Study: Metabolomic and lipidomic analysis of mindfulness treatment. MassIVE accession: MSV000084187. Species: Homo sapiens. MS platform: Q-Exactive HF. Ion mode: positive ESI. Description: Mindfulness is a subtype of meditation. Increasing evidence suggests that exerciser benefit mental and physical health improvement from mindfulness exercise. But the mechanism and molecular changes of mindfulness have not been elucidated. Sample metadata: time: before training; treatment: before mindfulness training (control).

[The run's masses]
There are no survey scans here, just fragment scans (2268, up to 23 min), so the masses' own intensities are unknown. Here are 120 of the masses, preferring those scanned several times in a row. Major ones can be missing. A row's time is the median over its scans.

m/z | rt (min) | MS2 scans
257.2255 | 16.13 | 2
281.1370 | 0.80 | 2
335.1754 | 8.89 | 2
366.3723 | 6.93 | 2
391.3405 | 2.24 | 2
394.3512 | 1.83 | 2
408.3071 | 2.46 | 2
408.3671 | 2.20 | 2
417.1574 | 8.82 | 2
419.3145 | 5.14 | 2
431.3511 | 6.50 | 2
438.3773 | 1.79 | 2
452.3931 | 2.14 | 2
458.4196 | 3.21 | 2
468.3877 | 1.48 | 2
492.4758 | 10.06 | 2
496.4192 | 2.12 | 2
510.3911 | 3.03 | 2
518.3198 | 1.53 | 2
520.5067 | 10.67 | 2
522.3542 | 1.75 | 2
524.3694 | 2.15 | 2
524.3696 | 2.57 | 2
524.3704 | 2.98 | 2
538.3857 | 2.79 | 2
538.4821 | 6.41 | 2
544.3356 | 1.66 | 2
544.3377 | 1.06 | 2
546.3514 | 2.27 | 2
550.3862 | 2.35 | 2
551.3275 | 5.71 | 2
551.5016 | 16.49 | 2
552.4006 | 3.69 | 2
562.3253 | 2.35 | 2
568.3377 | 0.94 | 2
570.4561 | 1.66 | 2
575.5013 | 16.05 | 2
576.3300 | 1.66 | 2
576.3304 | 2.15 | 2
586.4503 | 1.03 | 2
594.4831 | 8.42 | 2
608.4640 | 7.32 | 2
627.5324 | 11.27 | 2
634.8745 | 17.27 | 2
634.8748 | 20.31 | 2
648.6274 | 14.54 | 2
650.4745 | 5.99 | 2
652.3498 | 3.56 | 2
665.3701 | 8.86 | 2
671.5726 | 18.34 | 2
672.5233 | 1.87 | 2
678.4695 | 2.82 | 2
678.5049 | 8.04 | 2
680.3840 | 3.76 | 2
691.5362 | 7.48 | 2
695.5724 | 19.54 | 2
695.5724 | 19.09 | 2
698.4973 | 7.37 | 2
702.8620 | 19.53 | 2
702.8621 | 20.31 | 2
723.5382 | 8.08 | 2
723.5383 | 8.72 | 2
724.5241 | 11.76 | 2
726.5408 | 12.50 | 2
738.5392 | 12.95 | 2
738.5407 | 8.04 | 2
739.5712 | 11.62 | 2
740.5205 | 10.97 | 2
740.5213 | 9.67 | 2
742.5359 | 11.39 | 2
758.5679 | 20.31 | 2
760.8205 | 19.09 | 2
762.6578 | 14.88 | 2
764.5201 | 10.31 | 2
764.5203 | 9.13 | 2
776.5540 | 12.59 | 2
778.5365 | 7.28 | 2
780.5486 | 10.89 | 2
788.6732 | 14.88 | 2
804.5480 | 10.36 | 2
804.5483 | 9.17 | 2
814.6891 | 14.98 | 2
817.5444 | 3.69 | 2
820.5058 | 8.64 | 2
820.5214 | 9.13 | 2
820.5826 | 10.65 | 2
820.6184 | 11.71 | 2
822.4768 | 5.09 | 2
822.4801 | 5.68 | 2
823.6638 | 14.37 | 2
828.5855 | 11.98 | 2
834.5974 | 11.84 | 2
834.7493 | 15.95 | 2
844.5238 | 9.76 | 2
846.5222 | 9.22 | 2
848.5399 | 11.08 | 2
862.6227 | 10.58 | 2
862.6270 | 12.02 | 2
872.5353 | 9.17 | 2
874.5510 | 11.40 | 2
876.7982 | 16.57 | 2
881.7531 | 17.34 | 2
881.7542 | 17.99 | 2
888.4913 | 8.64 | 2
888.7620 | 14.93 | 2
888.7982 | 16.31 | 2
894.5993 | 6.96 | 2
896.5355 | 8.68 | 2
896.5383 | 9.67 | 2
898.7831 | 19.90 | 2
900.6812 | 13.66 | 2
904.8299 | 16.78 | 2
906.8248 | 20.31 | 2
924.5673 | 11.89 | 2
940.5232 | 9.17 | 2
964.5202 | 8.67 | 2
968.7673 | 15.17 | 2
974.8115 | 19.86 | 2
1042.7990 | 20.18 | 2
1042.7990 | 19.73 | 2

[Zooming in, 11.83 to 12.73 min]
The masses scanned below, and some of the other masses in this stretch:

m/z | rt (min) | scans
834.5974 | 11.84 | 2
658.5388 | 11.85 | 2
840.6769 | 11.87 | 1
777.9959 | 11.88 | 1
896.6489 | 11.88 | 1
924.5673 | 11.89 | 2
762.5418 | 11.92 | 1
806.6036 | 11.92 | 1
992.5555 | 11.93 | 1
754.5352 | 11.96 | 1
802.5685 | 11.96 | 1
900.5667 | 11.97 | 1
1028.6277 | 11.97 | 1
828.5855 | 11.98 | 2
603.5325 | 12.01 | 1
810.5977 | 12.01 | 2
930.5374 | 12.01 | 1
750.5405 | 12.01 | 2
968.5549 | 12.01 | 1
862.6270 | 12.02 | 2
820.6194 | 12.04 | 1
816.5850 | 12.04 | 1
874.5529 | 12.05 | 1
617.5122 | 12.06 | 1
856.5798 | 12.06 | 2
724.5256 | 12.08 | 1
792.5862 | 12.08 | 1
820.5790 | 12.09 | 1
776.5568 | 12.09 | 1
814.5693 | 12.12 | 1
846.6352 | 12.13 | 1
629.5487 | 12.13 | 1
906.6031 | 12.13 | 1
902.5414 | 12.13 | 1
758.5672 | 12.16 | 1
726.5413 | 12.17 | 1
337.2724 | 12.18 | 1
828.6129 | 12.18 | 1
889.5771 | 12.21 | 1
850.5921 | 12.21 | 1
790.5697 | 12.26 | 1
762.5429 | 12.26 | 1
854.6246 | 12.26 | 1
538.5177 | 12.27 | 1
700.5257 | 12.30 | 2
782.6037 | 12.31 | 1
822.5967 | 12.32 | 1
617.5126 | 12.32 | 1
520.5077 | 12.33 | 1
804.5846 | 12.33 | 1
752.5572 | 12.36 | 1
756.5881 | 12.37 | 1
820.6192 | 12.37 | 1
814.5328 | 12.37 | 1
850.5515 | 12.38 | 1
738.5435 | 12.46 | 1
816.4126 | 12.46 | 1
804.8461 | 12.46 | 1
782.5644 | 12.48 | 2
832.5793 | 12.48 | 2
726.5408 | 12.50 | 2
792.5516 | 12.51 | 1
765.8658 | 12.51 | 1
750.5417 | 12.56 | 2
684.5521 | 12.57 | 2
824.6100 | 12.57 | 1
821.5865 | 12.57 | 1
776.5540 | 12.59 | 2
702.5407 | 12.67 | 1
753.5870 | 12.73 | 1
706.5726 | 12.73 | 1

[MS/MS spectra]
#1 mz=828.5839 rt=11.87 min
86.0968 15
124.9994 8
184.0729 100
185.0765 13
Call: Composition C47H84NNaO7P+; not identified further. Class: Glycerophospholipids. Another ion of the same compound would help confirm this.
Peak assignments:
86.0968: C5H12N+

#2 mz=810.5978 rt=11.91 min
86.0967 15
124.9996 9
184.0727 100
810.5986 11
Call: PC 38:4, C46H84NO8P, [M+H]+; phosphatidylcholine by its class-specific fragments. Sum composition; the individual chains are not resolved.
Peak assignments:
810.5986: precursor
184.0727: C5H15NO4P+
124.9996: C2H6O4P+
86.0967: C5H12N+

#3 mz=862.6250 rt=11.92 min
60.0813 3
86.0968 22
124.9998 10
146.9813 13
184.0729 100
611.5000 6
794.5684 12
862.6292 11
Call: C50H89NO8P+; most likely C50H88NO8P as [M+H]+. No structure assigned.
Peak assignments:
862.6292: precursor
794.5684: C45H81NO8P+
611.5000: C33H72O7P+
184.0729: C5H15NO4P+
124.9998: C2H6O4P+
86.0968: C5H12N+

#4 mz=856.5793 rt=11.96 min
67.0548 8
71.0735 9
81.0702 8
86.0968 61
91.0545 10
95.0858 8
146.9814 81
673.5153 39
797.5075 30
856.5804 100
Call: C48H84NNaO8P+; most likely C48H84NO8P as [M+Na]+. No structure assigned. Class: Glycerophospholipids.
Peak assignments:
856.5804: precursor
797.5075: C45H75NaO8P+
146.9814: C2H5NaO4P+
95.0858: C7H11+
91.0545: C7H7+
86.0968: C5H12N+
81.0702: C6H9+
67.0548: C5H7+

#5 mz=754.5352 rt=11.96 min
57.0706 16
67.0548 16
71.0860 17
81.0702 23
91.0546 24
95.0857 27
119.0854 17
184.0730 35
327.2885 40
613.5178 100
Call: Composition C42H77NO8P+; not identified further. Class: Glycerophospholipids.
Peak assignments:
613.5178: C40H69O4+
327.2885: C20H39O3+
184.0730: C5H15NO4P+
119.0854: C9H11+
95.0857: C7H11+
91.0546: C7H7+
81.0702: C6H9+
71.0860: C5H11+
67.0548: C5H7+
57.0706: C4H9+

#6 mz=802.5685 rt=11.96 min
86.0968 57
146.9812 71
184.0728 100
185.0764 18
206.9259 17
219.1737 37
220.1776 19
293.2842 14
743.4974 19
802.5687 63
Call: Composition C45H82NNaO7P+; not identified further. Class: Glycerophospholipids. Another ion of the same compound would help confirm this.
Peak assignments:
802.5687: precursor
743.4974: C42H73NaO7P+
293.2842: C20H37O+
219.1737: C15H23O+
146.9812: C2H5NaO4P+
86.0968: C5H12N+

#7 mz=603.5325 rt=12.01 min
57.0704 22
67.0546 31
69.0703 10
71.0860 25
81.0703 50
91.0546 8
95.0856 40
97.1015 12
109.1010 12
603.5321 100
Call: C39H71O4+; most likely C39H72O5 as [M+H-H2O]+. No structure assigned.
Peak assignments:
603.5321: precursor
109.1010: C8H13+
97.1015: C7H13+
95.0856: C7H11+
91.0546: C7H7+
81.0703: C6H9+
71.0860: C5H11+
69.0703: C5H9+
67.0546: C5H7+
57.0704: C4H9+

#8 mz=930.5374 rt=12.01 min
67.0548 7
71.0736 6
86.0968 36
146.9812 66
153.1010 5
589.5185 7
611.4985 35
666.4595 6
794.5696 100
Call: Low-mass fragments fit 86.0968 C5H12N+, 67.0548 C5H7+. Often a marker: 86.0968 (leucine or isoleucine immonium); isomers are possible.

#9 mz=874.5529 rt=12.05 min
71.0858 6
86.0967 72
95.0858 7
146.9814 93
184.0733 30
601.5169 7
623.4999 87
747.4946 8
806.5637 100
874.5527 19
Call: Ion formula probably C47H82NNaO10P+. Another ion of the same compound would help confirm this.
Peak assignments:
874.5527: precursor
601.5169: C37H70NaO4+
146.9814: C2H5NaO4P+
95.0858: C7H11+
86.0967: C5H12N+
71.0858: C5H11+

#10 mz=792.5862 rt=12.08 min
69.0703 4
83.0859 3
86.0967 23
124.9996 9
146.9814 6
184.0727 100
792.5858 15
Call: Probably PC O-38:6, C46H82NO7P, as [M+H]+.
Peak assignments:
792.5858: precursor
184.0727: C5H15NO4P+
124.9996: C2H6O4P+
86.0967: C5H12N+

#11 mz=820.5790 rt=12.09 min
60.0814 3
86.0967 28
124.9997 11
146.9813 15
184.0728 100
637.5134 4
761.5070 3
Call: C47H83NO8P+; most likely C47H82NO8P as [M+H]+. No structure assigned. Class: Glycerophospholipids.
Peak assignments:
184.0728: C5H15NO4P+
124.9997: C2H6O4P+
86.0967: C5H12N+

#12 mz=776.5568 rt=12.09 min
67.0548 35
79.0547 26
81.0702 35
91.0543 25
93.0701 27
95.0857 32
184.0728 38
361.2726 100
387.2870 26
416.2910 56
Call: Composition C45H79NO7P+; not identified further.
Peak assignments:
416.2910: C26H40O4+•
361.2726: C23H37O3+
184.0728: C5H15NO4P+
95.0857: C7H11+
93.0701: C7H9+
91.0543: C7H7+
81.0702: C6H9+
79.0547: C6H7+
67.0548: C5H7+

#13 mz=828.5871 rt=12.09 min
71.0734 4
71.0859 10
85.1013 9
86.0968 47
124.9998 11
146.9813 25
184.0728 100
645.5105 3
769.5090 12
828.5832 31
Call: Low-mass fragments fit 86.0968 C5H12N+, 85.1013 C6H13+, 71.0859 C5H11+.

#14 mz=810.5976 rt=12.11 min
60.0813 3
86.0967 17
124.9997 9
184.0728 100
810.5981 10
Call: Fragments are those of a phosphatidylcholine. Mass fits PC 38:4, C46H84NO8P, as [M+H]+. Sum composition; the individual chains are not resolved.
Peak assignments:
810.5981: precursor
184.0728: C5H15NO4P+
124.9997: C2H6O4P+
86.0967: C5H12N+

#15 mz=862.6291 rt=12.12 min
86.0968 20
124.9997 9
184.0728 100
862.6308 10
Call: Level 3: PC 42:6 | C50H88NO8P | [M+H]+. Only the total of carbons and double bonds is known.
Peak assignments:
862.6308: precursor
184.0728: C5H15NO4P+
124.9997: C2H6O4P+
86.0968: C5H12N+

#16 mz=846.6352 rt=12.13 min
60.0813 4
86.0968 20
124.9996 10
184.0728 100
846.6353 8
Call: ether phosphatidylcholine; PC O-42:7; C50H88NO7P; [M+H]+.
Peak assignments:
846.6353: precursor
184.0728: C5H15NO4P+
124.9996: C2H6O4P+
86.0968: C5H12N+
60.0813: C3H10N+

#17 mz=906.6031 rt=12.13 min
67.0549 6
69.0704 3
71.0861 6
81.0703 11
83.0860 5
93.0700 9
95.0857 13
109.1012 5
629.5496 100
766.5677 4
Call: Lipid: PI 38:3 (C47H85O13P, [M+NH4]+).
Peak assignments:
629.5496: C41H73O4+
109.1012: C8H13+
95.0857: C7H11+
93.0700: C7H9+
83.0860: C6H11+
81.0703: C6H9+
71.0861: C5H11+
67.0549: C5H7+

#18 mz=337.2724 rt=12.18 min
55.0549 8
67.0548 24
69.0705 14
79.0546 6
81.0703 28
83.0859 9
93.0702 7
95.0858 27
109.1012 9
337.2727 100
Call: Composition C21H37O3+; not identified further. May be an in-source fragment.
Peak assignments:
337.2727: precursor
109.1012: C8H13+
95.0858: C7H11+
93.0702: C7H9+
83.0859: C6H11+
81.0703: C6H9+
79.0546: C6H7+
69.0705: C5H9+
67.0548: C5H7+
55.0549: C4H7+

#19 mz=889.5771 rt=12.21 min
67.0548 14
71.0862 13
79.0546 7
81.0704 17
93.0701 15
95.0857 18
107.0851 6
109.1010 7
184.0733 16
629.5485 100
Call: Comes out with scan 17, and together they fit one molecule, C47H85O13P, as [M+NH4]+ there and [M+H]+ here. That would make the ion C47H86O13P+.
Peak assignments:
629.5485: C41H73O4+
109.1010: C8H13+
107.0851: C8H11+
95.0857: C7H11+
93.0701: C7H9+
81.0704: C6H9+
79.0546: C6H7+
71.0862: C5H11+
67.0548: C5H7+

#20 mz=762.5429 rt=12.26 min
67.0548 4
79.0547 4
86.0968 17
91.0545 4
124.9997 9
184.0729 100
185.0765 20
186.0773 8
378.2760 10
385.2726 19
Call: ether phosphatidylcholine; PC O-36:7; C44H76NO7P; [M+H]+. Only the total of carbons and double bonds is known.
Peak assignments:
378.2760: C19H41NO4P+
184.0729: C5H15NO4P+
124.9997: C2H6O4P+
91.0545: C7H7+
86.0968: C5H12N+
79.0547: C6H7+
67.0548: C5H7+

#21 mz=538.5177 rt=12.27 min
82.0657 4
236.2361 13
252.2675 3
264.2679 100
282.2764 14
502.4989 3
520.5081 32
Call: [M+H]+ of Cer 18:1;O2/16:0, C34H67NO3; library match, given at the level the spectrum supports. Double-bond positions are not determined.
Peak assignments:
520.5081: C34H66NO2+
502.4989: C34H64NO+
264.2679: C18H34N+

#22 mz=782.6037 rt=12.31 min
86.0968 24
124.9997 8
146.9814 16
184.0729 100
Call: Ion formula probably C45H85NO7P+.
Peak assignments:
184.0729: C5H15NO4P+
124.9997: C2H6O4P+
86.0968: C5H12N+

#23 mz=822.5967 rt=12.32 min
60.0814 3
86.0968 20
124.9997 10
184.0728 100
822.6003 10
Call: Composition C47H85NO8P+; not identified further.
Peak assignments:
822.6003: precursor
184.0728: C5H15NO4P+
124.9997: C2H6O4P+
86.0968: C5H12N+

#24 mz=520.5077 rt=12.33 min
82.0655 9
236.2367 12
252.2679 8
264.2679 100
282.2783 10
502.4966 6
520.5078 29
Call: Comes out with scan 21, and the two masses fit one molecule, C34H67NO3, as [M+H]+ there and [M+H-H2O]+ here. That would make the ion C34H66NO2+.
Peak assignments:
520.5078: precursor
282.2783: C18H36NO+
264.2679: C18H34N+
252.2679: C17H34N+
236.2367: C16H30N+
82.0655: C5H8N+

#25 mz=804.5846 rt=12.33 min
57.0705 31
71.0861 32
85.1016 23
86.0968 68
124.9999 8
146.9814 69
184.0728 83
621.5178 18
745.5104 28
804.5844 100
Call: Ion formula probably C45H84NNaO7P+.
Peak assignments:
804.5844: precursor
146.9814: C2H5NaO4P+
86.0968: C5H12N+
85.1016: C6H13+
71.0861: C5H11+
57.0705: C4H9+

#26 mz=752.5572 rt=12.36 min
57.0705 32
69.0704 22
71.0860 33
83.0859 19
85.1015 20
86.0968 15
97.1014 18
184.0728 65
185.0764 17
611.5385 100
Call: Ion formula probably C43H79NO7P+.
Peak assignments:
611.5385: C41H71O3+
184.0728: C5H15NO4P+
97.1014: C7H13+
86.0968: C5H12N+
85.1015: C6H13+
83.0859: C6H11+
71.0860: C5H11+
69.0704: C5H9+
57.0705: C4H9+

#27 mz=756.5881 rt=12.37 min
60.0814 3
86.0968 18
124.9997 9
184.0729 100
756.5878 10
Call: Composition C43H83NO7P+; not identified further.
Peak assignments:
756.5878: precursor
184.0729: C5H15NO4P+
124.9997: C2H6O4P+
86.0968: C5H12N+

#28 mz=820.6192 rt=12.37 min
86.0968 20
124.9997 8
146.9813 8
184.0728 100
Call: C48H87NO7P+; most likely C48H86NO7P as [M+H]+. No structure assigned. Class: Glycerophospholipids.
Peak assignments:
184.0728: C5H15NO4P+
124.9997: C2H6O4P+
86.0968: C5H12N+

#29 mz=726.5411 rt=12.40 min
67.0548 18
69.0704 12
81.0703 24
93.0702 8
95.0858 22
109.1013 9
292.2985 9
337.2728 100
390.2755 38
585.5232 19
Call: C41H77NO7P+; most likely C41H76NO7P as [M+H]+. No structure assigned.
Peak assignments:
585.5232: C39H69O3+
390.2755: C20H41NO4P+
337.2728: C21H37O3+
109.1013: C8H13+
95.0858: C7H11+
93.0702: C7H9+
81.0703: C6H9+
69.0704: C5H9+
67.0548: C5H7+

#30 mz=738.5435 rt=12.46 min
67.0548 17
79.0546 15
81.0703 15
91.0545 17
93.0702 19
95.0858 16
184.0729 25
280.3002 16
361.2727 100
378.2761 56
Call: Ion formula probably C42H77NO7P+.
Peak assignments:
378.2761: C19H41NO4P+
361.2727: C23H37O3+
280.3002: C19H38N+
184.0729: C5H15NO4P+
95.0858: C7H11+
93.0702: C7H9+
91.0545: C7H7+
81.0703: C6H9+
79.0546: C6H7+
67.0548: C5H7+

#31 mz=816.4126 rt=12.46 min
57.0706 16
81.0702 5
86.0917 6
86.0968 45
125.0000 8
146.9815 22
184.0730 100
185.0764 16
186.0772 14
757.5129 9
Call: Low-mass fragments fit 86.0968 C5H12N+, 81.0702 C6H9+, 57.0706 C4H9+.

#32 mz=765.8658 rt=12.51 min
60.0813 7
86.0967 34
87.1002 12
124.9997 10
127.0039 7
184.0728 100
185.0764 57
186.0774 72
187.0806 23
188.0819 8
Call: Low-mass fragments fit 86.0967 C5H12N+, 60.0813 C3H10N+.

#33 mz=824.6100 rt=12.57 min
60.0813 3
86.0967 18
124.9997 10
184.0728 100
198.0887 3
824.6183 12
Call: Composition C47H87NO8P+; not identified further.
Peak assignments:
824.6183: precursor
184.0728: C5H15NO4P+
124.9997: C2H6O4P+
86.0967: C5H12N+

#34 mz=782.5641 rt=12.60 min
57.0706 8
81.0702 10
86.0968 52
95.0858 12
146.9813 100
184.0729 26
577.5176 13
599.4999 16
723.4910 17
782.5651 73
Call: C42H82NNaO8P+; most likely C42H82NO8P as [M+Na]+. No structure assigned. Class: Glycerophospholipids.
Peak assignments:
782.5651: precursor
599.4999: C37H68NaO4+
146.9813: C2H5NaO4P+
95.0858: C7H11+
86.0968: C5H12N+
81.0702: C6H9+
57.0706: C4H9+

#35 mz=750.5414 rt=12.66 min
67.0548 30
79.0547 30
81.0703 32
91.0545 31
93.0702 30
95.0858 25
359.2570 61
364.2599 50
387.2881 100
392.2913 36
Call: Composition C43H77NO7P+; not identified further. Class: Glycerophospholipids.
Peak assignments:
392.2913: C20H43NO4P+
364.2599: C22H36O4+•
359.2570: C23H35O3+
95.0858: C7H11+
93.0702: C7H9+
91.0545: C7H7+
81.0703: C6H9+
79.0547: C6H7+
67.0548: C5H7+

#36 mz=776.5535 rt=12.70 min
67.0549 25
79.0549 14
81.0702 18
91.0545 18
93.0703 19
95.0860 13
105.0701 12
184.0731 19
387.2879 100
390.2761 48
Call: Composition C45H79NO7P+; not identified further.
Peak assignments:
390.2761: C20H41NO4P+
184.0731: C5H15NO4P+
105.0701: C8H9+
95.0860: C7H11+
93.0703: C7H9+
91.0545: C7H7+
81.0702: C6H9+
79.0549: C6H7+
67.0549: C5H7+

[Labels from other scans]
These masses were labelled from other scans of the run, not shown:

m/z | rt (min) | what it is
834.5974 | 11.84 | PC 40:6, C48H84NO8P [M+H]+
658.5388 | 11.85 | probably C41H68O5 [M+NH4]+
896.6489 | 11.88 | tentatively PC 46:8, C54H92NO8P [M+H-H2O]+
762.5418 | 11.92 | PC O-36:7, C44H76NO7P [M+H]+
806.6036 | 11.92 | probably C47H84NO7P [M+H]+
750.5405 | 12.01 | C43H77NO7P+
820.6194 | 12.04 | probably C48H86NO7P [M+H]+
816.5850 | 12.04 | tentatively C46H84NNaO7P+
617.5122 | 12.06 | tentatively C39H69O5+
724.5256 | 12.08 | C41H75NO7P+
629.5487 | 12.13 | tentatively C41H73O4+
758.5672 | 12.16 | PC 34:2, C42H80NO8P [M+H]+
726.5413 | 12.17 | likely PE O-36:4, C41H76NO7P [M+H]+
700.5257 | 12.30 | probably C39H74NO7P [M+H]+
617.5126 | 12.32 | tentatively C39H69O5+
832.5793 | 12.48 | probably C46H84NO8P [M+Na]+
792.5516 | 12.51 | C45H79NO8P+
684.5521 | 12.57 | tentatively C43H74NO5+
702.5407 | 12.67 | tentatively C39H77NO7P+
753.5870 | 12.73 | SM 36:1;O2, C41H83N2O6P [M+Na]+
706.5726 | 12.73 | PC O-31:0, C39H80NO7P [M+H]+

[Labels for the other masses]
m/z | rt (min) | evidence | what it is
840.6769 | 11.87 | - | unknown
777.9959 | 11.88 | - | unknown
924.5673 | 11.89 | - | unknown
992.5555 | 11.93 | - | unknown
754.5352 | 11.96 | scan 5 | C42H77NO8P+
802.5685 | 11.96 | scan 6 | probably C45H82NNaO7P+
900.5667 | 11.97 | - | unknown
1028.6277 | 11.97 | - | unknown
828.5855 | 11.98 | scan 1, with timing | probably [M+Na]+ of the molecule that gives 806.6036 (C47H84NO7P)
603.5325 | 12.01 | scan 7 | probably C39H72O5 [M+H-H2O]+
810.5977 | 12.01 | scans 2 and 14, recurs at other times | PC 38:4, C46H84NO8P [M+H]+ (perhaps background, or a peak's tail)
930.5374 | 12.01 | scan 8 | unknown
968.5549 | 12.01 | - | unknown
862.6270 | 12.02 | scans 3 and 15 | PC 42:6, C50H88NO8P [M+H]+
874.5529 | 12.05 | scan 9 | tentatively C47H82NNaO10P+
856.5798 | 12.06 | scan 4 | probably C48H84NO8P [M+Na]+
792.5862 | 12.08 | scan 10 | likely PC O-38:6, C46H82NO7P [M+H]+
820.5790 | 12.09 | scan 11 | probably C47H82NO8P [M+H]+
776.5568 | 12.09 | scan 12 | C45H79NO7P+
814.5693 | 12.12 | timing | probably [M+Na]+ of the molecule that gives 792.5862 (likely PC O-38:6)
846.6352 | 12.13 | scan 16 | PC O-42:7, C50H88NO7P [M+H]+
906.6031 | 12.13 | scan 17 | PI 38:3, C47H85O13P [M+NH4]+
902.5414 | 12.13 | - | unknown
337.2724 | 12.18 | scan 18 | C21H37O3+
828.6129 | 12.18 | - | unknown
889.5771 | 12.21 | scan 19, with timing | probably [M+H]+ of the molecule that gives 906.6031 (PI 38:3)
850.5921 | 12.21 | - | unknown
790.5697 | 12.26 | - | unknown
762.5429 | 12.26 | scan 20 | PC O-36:7, C44H76NO7P [M+H]+
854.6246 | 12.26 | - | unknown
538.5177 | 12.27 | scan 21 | putatively Cer 18:1;O2/16:0, C34H67NO3 [M+H]+
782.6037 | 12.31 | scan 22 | tentatively C45H85NO7P+
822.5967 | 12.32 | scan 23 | C47H85NO8P+
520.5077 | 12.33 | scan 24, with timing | probably [M+H-H2O]+ of the molecule that gives 538.5177 (putatively Cer 18:1;O2/16:0)
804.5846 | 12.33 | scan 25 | tentatively C45H84NNaO7P+
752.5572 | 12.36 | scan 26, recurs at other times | tentatively C43H79NO7P+ (perhaps background, or a peak's tail)
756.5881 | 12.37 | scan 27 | C43H83NO7P+
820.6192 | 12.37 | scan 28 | probably C48H86NO7P [M+H]+
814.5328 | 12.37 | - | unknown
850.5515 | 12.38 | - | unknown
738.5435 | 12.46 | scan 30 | tentatively C42H77NO7P+
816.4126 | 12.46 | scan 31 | unknown
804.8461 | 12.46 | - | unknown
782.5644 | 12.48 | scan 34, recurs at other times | probably C42H82NO8P [M+Na]+ (perhaps background, or a peak's tail)
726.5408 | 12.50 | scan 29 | probably C41H76NO7P [M+H]+
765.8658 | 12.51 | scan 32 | unknown
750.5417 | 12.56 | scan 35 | C43H77NO7P+
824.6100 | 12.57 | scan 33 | C47H87NO8P+
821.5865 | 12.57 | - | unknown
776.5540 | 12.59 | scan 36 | C45H79NO7P+

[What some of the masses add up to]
- At 11.92 min, 2 masses probably come from one molecule, C47H84NO7P: 806.6036 [M+H]+ and 828.5855 [M+Na]+.
- At 12.08 min, 2 masses probably come from one molecule, likely PC O-38:6 (C46H82NO7P): 792.5862 [M+H]+ and 814.5693 [M+Na]+.
- At 12.13 min, 2 masses probably come from one molecule, PI 38:3 (C47H85O13P): 906.6031 [M+NH4]+ and 889.5771 [M+H]+.
- At 12.27 min, 2 masses probably come from one molecule, putatively Cer 18:1;O2/16:0 (C34H67NO3): 538.5177 [M+H]+ and 520.5077 [M+H-H2O]+.